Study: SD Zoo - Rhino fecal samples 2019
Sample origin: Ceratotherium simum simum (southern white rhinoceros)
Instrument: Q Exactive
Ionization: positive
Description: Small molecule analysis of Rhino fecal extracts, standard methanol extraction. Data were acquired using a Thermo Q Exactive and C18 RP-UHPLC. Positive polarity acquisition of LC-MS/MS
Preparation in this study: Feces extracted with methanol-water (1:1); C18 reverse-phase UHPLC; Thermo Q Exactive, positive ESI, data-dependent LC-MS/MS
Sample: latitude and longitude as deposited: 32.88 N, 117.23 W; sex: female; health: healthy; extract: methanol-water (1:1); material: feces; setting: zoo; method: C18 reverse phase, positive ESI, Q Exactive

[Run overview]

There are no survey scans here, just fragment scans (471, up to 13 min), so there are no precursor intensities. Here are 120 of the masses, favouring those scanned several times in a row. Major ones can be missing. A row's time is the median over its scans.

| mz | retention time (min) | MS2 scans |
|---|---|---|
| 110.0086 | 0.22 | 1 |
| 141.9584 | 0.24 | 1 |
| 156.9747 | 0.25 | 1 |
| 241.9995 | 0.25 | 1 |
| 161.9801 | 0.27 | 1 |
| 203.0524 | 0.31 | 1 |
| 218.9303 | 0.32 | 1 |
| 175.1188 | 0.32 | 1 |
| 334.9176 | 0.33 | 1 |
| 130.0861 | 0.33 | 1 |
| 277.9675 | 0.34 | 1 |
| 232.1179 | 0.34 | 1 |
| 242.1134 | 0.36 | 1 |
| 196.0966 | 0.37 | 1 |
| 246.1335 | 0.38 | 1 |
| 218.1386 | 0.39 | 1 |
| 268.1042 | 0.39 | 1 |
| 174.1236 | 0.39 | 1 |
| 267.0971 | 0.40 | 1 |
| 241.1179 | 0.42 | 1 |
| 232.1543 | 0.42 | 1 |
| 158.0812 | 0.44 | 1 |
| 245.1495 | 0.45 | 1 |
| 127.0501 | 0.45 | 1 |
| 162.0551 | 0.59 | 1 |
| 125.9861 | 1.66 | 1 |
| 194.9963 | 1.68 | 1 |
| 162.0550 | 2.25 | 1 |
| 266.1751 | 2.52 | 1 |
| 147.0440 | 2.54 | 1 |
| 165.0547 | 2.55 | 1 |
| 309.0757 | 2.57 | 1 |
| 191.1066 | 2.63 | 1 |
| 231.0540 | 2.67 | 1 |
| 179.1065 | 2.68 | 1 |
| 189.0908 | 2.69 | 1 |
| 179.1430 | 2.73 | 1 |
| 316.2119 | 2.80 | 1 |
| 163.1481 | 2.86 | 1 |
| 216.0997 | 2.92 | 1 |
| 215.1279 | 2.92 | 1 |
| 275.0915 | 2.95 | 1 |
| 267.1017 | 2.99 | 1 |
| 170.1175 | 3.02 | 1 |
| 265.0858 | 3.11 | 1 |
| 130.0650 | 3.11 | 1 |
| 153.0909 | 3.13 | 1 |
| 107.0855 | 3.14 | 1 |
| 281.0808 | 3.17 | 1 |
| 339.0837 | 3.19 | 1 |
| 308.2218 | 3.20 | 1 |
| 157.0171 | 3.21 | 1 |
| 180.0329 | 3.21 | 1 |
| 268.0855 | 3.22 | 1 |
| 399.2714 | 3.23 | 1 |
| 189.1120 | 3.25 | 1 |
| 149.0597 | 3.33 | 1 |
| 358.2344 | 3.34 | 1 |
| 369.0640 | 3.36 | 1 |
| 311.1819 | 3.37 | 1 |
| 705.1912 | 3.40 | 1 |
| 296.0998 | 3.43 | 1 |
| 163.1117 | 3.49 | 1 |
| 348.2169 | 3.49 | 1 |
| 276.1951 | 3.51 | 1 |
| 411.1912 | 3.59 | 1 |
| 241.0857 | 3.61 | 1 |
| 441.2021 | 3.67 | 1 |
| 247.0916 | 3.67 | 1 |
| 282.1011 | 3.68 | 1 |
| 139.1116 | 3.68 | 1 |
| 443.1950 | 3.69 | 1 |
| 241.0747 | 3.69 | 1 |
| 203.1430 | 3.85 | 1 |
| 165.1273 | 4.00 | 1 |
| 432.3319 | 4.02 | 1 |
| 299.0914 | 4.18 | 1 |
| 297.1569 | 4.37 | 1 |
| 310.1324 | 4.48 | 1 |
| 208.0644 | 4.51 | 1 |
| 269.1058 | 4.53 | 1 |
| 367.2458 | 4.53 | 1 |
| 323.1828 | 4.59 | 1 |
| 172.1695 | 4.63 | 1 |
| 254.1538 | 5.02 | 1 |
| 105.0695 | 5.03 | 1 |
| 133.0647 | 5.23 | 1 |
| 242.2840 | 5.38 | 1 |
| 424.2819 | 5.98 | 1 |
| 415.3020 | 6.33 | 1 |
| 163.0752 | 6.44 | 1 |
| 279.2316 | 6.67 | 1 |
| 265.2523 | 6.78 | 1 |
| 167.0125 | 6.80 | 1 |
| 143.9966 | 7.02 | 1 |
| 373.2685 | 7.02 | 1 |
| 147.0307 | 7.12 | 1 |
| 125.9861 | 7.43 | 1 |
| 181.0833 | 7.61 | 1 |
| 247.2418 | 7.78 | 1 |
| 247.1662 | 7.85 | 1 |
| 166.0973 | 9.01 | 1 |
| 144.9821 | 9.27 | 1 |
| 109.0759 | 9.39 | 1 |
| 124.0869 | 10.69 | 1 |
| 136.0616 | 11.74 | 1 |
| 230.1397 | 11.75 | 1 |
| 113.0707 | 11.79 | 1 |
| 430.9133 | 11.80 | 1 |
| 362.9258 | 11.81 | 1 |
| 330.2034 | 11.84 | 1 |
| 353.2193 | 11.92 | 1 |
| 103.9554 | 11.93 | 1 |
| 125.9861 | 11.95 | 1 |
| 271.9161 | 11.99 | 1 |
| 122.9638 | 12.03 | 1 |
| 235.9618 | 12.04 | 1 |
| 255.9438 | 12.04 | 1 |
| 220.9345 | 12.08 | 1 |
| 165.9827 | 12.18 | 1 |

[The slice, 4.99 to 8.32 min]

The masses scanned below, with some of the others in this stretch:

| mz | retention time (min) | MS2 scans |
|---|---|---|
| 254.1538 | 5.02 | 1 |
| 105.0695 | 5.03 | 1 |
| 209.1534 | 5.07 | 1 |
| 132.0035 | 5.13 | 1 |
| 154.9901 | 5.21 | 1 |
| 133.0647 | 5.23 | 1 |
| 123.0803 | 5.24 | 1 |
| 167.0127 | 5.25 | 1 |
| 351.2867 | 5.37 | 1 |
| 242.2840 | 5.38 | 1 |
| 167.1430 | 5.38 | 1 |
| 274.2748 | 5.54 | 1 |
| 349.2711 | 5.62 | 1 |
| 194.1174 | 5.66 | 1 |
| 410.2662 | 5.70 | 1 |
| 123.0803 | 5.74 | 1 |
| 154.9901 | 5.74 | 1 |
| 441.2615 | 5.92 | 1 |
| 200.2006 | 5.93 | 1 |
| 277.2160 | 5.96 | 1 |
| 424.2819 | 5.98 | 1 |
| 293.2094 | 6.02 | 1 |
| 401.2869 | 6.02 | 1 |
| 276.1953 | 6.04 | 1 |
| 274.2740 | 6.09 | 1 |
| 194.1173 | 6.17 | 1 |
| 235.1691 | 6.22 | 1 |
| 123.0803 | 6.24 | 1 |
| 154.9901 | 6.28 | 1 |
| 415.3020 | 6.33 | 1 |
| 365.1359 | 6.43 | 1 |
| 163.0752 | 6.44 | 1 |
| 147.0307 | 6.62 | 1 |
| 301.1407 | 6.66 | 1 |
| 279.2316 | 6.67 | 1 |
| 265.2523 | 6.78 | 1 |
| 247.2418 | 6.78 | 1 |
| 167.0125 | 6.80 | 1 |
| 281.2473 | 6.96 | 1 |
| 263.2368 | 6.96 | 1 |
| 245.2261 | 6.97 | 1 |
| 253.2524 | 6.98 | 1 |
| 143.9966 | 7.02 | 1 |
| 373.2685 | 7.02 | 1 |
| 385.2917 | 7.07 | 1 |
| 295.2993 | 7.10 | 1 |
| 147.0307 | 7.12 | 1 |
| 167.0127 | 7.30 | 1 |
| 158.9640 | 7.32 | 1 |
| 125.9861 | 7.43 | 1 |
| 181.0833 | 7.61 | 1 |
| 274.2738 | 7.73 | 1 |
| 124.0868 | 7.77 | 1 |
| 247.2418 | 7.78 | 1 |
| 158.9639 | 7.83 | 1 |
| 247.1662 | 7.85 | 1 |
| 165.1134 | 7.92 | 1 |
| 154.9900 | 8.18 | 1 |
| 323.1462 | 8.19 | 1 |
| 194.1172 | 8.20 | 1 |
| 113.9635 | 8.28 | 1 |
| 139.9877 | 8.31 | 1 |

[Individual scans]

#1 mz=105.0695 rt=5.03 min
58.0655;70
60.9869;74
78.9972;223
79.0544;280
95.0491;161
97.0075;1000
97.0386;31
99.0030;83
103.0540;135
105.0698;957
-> Ion formula C8H9+; adduct and structure open. Much of the strong signal is not assigned to this ion.

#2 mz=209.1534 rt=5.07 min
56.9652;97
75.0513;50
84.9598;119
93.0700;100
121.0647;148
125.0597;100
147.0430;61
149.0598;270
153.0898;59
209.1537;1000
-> Ion formula C13H21O2+; adduct and structure open. A better scan would help confirm this.

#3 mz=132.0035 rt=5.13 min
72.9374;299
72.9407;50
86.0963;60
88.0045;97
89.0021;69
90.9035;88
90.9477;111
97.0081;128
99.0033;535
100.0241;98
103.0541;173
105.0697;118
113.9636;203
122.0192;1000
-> Unknown.

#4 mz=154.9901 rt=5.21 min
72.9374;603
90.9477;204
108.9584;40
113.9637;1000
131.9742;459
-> Reads as inorganic or metal-containing ion. Estimated probability 0.80.

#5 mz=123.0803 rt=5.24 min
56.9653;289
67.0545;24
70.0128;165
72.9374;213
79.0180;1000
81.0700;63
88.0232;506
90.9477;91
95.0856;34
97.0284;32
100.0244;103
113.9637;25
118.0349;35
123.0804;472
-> Ion C8H11O+, likely [M+H]+ of C8H10O; structure open.

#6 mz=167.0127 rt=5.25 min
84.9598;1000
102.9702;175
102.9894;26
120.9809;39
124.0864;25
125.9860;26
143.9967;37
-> Reads as inorganic or metal-containing ion. Estimated probability 0.80.

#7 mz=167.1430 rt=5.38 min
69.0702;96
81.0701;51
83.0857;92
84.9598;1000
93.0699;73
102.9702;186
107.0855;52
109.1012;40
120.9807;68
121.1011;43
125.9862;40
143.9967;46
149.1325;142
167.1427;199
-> Ion formula C11H19O+; adduct and structure open. Much of the strong signal is not assigned to this ion.

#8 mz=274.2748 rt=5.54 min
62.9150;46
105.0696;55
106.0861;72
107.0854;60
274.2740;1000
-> Ion C16H36NO2+, likely [M+H]+ of C16H35NO2; structure open. A better scan would help confirm this. Estimated probability 0.77.
Possible structures (probability):
- Lauryldiethanolamine, CCCCCCCCCCCCN(CCO)CCO as [M+H]+, p=31%
- Palmitic acid, CCCCCCCCCCCCCCCC(=O)O as [M+NH4]+, p=27%
- something else, p=42%
Annotated peaks:
- 106.0861: C4H12NO2+
- 107.0854: C8H11+
- 274.2740: C16H36NO2+ (precursor)

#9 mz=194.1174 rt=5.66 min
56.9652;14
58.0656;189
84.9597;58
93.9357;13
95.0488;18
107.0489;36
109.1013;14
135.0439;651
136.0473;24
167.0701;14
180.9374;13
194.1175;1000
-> Tentatively (4-carboxyphenyl)methyl-trimethylazanium, C[N+](C)(C)Cc1ccc(C(=O)O)cc1 (C11H16NO2, [M]+). Estimated probability 0.57.
Possible structures for C11H16NO2 [M]+ (probability):
- (4-carboxyphenyl)methyl-trimethylazanium, C[N+](C)(C)Cc1ccc(C(=O)O)cc1, p=57%
- (3-carboxyphenyl)methyl-trimethylazanium, C[N+](C)(C)Cc1cccc(C(=O)O)c1, p=6%
- something else, p=37%
Annotated peaks:
- 58.0656: C3H8N+
- 107.0489: C7H7O+ (C4H9NO lost)
- 135.0439: C8H7O2+ (C3H9N lost)
- 194.1175: C11H16NO2+ (precursor)

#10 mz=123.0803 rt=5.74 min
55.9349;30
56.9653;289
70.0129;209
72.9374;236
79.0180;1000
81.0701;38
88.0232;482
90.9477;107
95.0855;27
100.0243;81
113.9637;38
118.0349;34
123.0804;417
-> Ion C8H11O+, likely [M+H]+ of C8H10O; structure open.

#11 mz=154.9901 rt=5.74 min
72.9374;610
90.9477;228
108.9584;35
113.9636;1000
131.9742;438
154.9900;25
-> Reads as inorganic or metal-containing ion. Estimated probability 0.80.

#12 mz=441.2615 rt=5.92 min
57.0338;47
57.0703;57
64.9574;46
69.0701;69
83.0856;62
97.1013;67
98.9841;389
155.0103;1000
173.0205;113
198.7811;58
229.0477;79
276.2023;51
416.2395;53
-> A weak lead: LPG O-14:1, C20H41O8P, [M+H]+. Estimated probability 0.63.
Annotated peaks:
- 57.0338: C3H5O+
- 57.0703: C4H9+
- 69.0701: C5H9+
- 83.0856: C6H11+
- 97.1013: C7H13+
- 98.9841: H4O4P+
- 155.0103: C3H8O5P+
- 173.0205: C3H10O6P+
- 229.0477: C6H14O7P+

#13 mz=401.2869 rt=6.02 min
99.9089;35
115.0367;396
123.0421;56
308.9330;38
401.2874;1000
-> Ion C20H42NaO6+, likely [M+Na]+ of C20H42O6; structure open. A better scan would help confirm this. Estimated probability 0.80.
Annotated peaks:
- 115.0367: C3H8NaO3+
- 401.2874: C20H42NaO6+ (precursor)

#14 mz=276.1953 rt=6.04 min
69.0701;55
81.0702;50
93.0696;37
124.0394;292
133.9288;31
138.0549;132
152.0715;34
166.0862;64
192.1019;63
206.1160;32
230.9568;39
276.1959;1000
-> Ion C17H26NO2+, likely [M+H]+ of C17H25NO2; structure open. Estimated probability 0.90.
Possible structures for C17H25NO2 [M+H]+ (probability):
- CCC1Oc2cc[nH]c(=O)c2C2C(C)CC(C)CC12C, p=20%
- CC1CC(C)C2c3c(ccn(O)c3=O)CC(C)C2(C)C1, p=9%
- something else, p=71%
Annotated peaks:
- 69.0701: C5H9+
- 81.0702: C6H9+
- 93.0696: C7H9+
- 124.0394: C6H6NO2+
- 138.0549: C7H8NO2+
- 152.0715: C8H10NO2+
- 166.0862: C9H12NO2+
- 192.1019: C11H14NO2+ (C6H12 lost)
- 276.1959: C17H26NO2+ (precursor)

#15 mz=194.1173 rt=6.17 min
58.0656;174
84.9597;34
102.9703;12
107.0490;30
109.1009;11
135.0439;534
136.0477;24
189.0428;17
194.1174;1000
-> Tentatively (4-carboxyphenyl)methyl-trimethylazanium, C[N+](C)(C)Cc1ccc(C(=O)O)cc1 (C11H16NO2, [M]+). Estimated probability 0.57.
Possible structures for C11H16NO2 [M]+ (probability):
- (4-carboxyphenyl)methyl-trimethylazanium, C[N+](C)(C)Cc1ccc(C(=O)O)cc1, p=57%
- (3-carboxyphenyl)methyl-trimethylazanium, C[N+](C)(C)Cc1cccc(C(=O)O)c1, p=6%
- something else, p=37%
Annotated peaks:
- 58.0656: C3H8N+
- 107.0490: C7H7O+ (C4H9NO lost)
- 135.0439: C8H7O2+ (C3H9N lost)
- 194.1174: C11H16NO2+ (precursor)

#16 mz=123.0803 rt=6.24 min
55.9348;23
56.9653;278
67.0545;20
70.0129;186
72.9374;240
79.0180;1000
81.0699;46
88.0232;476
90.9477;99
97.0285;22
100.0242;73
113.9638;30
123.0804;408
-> Ion C8H11O+, likely [M+H]+ of C8H10O; structure open.

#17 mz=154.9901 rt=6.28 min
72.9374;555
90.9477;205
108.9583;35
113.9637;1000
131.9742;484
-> Reads as inorganic or metal-containing ion. Estimated probability 0.80.

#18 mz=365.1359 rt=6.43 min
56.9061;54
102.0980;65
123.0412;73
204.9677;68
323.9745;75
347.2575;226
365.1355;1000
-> Best ion formula, uncertain: C20H22NaO5+. A better scan would help confirm this.

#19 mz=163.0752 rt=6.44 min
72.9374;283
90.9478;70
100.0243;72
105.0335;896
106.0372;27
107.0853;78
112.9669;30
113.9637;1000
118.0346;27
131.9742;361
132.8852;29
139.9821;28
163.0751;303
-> Ion formula C10H11O2+; adduct and structure open. Much of the strong signal is not assigned to this ion.

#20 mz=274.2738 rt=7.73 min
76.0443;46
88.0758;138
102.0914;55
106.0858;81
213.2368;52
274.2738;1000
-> Ion formula C16H36NO2+; adduct and structure open. Estimated probability 1.00.
Annotated peaks:
- 88.0758: C4H10NO+
- 102.0914: C5H12NO+
- 106.0858: C4H12NO2+
- 274.2738: C16H36NO2+ (precursor)

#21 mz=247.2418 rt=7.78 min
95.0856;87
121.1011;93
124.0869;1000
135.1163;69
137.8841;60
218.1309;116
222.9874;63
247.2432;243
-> Ion formula C18H31+; adduct and structure open. A better scan would help confirm this. Much of the strong signal is not assigned to this ion.

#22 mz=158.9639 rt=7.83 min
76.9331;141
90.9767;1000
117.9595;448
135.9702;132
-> Reads as salt cluster ion. Estimated probability 0.80.

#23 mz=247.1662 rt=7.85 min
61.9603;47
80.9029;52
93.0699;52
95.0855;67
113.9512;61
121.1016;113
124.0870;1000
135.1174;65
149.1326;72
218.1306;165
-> Best ion formula, uncertain: C12H19N6+. Estimated probability 0.79.
Annotated peaks:
- 93.0699: C7H9+
- 95.0855: C7H11+
- 124.0870: C6H10N3+

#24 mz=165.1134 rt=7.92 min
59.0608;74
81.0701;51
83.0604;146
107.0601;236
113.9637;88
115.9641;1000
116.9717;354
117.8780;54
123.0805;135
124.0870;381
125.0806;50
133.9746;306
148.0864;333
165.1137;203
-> Best ion formula, uncertain: C8H13N4+.

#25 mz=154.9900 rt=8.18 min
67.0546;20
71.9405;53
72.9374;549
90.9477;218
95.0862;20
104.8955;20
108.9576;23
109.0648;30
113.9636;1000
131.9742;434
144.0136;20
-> Reads as inorganic or metal-containing ion. Estimated probability 0.80.

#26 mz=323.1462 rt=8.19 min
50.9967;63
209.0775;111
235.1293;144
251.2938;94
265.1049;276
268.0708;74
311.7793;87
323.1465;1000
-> Best ion formula, uncertain: C15H24NaO6+.

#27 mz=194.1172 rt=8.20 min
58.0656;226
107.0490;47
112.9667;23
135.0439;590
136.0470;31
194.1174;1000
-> Tentatively (4-carboxyphenyl)methyl-trimethylazanium, C[N+](C)(C)Cc1ccc(C(=O)O)cc1 (C11H16NO2, [M]+). Estimated probability 0.58.
Possible structures for C11H16NO2 [M]+ (probability):
- (4-carboxyphenyl)methyl-trimethylazanium, C[N+](C)(C)Cc1ccc(C(=O)O)cc1, p=58%
- (3-carboxyphenyl)methyl-trimethylazanium, C[N+](C)(C)Cc1cccc(C(=O)O)c1, p=6%
- something else, p=36%
Annotated peaks:
- 58.0656: C3H8N+
- 107.0490: C7H7O+ (C4H9NO lost)
- 135.0439: C8H7O2+ (C3H9N lost)
- 194.1174: C11H16NO2+ (precursor)

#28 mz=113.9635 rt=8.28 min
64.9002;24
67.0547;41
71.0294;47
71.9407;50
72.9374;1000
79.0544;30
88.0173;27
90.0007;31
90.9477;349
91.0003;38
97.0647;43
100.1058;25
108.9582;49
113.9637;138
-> Likely iron adduct ion: FeC2H4NO+. Estimated probability 0.97.

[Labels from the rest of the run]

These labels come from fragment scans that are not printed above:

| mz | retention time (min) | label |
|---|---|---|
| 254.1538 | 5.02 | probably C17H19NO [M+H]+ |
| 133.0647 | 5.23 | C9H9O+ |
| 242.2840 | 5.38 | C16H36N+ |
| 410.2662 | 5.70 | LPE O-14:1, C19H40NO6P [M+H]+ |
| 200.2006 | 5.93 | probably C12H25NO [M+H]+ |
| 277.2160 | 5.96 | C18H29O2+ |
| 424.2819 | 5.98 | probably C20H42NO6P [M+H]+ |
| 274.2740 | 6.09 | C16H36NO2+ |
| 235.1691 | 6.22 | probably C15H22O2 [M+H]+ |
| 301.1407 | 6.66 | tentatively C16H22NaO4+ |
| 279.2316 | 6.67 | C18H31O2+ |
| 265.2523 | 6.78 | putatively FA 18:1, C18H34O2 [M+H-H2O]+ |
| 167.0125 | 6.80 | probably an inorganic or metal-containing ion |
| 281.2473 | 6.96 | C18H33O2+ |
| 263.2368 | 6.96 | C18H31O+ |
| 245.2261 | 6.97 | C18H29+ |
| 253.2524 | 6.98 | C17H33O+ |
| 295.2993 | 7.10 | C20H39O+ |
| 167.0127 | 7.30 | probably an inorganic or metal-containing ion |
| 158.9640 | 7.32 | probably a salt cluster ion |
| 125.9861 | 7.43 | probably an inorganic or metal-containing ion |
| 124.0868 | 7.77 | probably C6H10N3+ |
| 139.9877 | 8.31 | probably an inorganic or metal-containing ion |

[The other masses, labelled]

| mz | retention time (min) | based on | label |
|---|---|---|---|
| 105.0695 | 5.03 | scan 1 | probably C8H9+ (the spectrum may be mixed) |
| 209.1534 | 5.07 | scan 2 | probably C13H21O2+ |
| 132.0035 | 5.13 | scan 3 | unknown |
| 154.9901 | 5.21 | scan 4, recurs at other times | probably an inorganic or metal-containing ion (perhaps background, or a peak's tail) |
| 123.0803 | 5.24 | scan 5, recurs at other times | probably C8H10O [M+H]+ (perhaps background, or a peak's tail) |
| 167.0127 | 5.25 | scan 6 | probably an inorganic or metal-containing ion |
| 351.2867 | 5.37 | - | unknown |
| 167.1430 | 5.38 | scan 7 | probably C11H19O+ (the spectrum may be mixed) |
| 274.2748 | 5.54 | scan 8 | probably C16H35NO2 [M+H]+ |
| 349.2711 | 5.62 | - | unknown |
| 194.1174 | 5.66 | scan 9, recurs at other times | tentatively (4-carboxyphenyl)methyl-trimethylazanium, C11H16NO2 [M]+, usually a lab contaminant (perhaps background, or a peak's tail) |
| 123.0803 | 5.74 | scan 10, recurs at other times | probably C8H10O [M+H]+ (perhaps background, or a peak's tail) |
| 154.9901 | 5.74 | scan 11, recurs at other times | probably an inorganic or metal-containing ion (perhaps background, or a peak's tail) |
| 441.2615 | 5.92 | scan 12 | tentatively LPG O-14:1, C20H41O8P [M+H]+ |
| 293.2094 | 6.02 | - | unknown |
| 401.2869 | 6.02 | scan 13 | probably C20H42O6 [M+Na]+ |
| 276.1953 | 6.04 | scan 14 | probably C17H25NO2 [M+H]+ |
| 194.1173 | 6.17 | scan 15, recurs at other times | tentatively (4-carboxyphenyl)methyl-trimethylazanium, C11H16NO2 [M]+, usually a lab contaminant (perhaps background, or a peak's tail) |
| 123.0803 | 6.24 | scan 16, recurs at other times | probably C8H10O [M+H]+ (perhaps background, or a peak's tail) |
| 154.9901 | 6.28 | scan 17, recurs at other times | probably an inorganic or metal-containing ion (perhaps background, or a peak's tail) |
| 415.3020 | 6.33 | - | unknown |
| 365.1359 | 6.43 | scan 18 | tentatively C20H22NaO5+ |
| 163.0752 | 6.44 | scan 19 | probably C10H11O2+ (the spectrum may be mixed) |
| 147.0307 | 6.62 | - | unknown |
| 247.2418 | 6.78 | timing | probably [M+H-2H2O]+ of the molecule that gives 265.2523 (putatively FA 18:1) |
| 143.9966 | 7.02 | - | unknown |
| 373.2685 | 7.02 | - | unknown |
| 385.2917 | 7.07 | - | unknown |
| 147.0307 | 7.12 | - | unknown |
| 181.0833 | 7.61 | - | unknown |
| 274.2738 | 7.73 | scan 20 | C16H36NO2+ |
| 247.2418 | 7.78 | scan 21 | probably C18H31+ (the spectrum may be mixed) |
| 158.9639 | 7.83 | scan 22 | probably a salt cluster ion |
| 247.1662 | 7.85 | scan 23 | tentatively C12H19N6+ |
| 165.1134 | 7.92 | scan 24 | tentatively C8H13N4+ |
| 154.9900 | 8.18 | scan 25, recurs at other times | probably an inorganic or metal-containing ion (perhaps background, or a peak's tail) |
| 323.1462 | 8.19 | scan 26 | tentatively C15H24NaO6+ |
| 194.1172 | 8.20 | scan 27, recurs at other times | tentatively (4-carboxyphenyl)methyl-trimethylazanium, C11H16NO2 [M]+, usually a lab contaminant (perhaps background, or a peak's tail) |
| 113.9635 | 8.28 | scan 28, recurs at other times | probably an iron adduct ion (perhaps background, or a peak's tail) |

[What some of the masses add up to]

- At 6.78 min, 2 masses probably come from one molecule, putatively FA 18:1 (C18H34O2): 265.2523 [M+H-H2O]+ and 247.2418 [M+H-2H2O]+.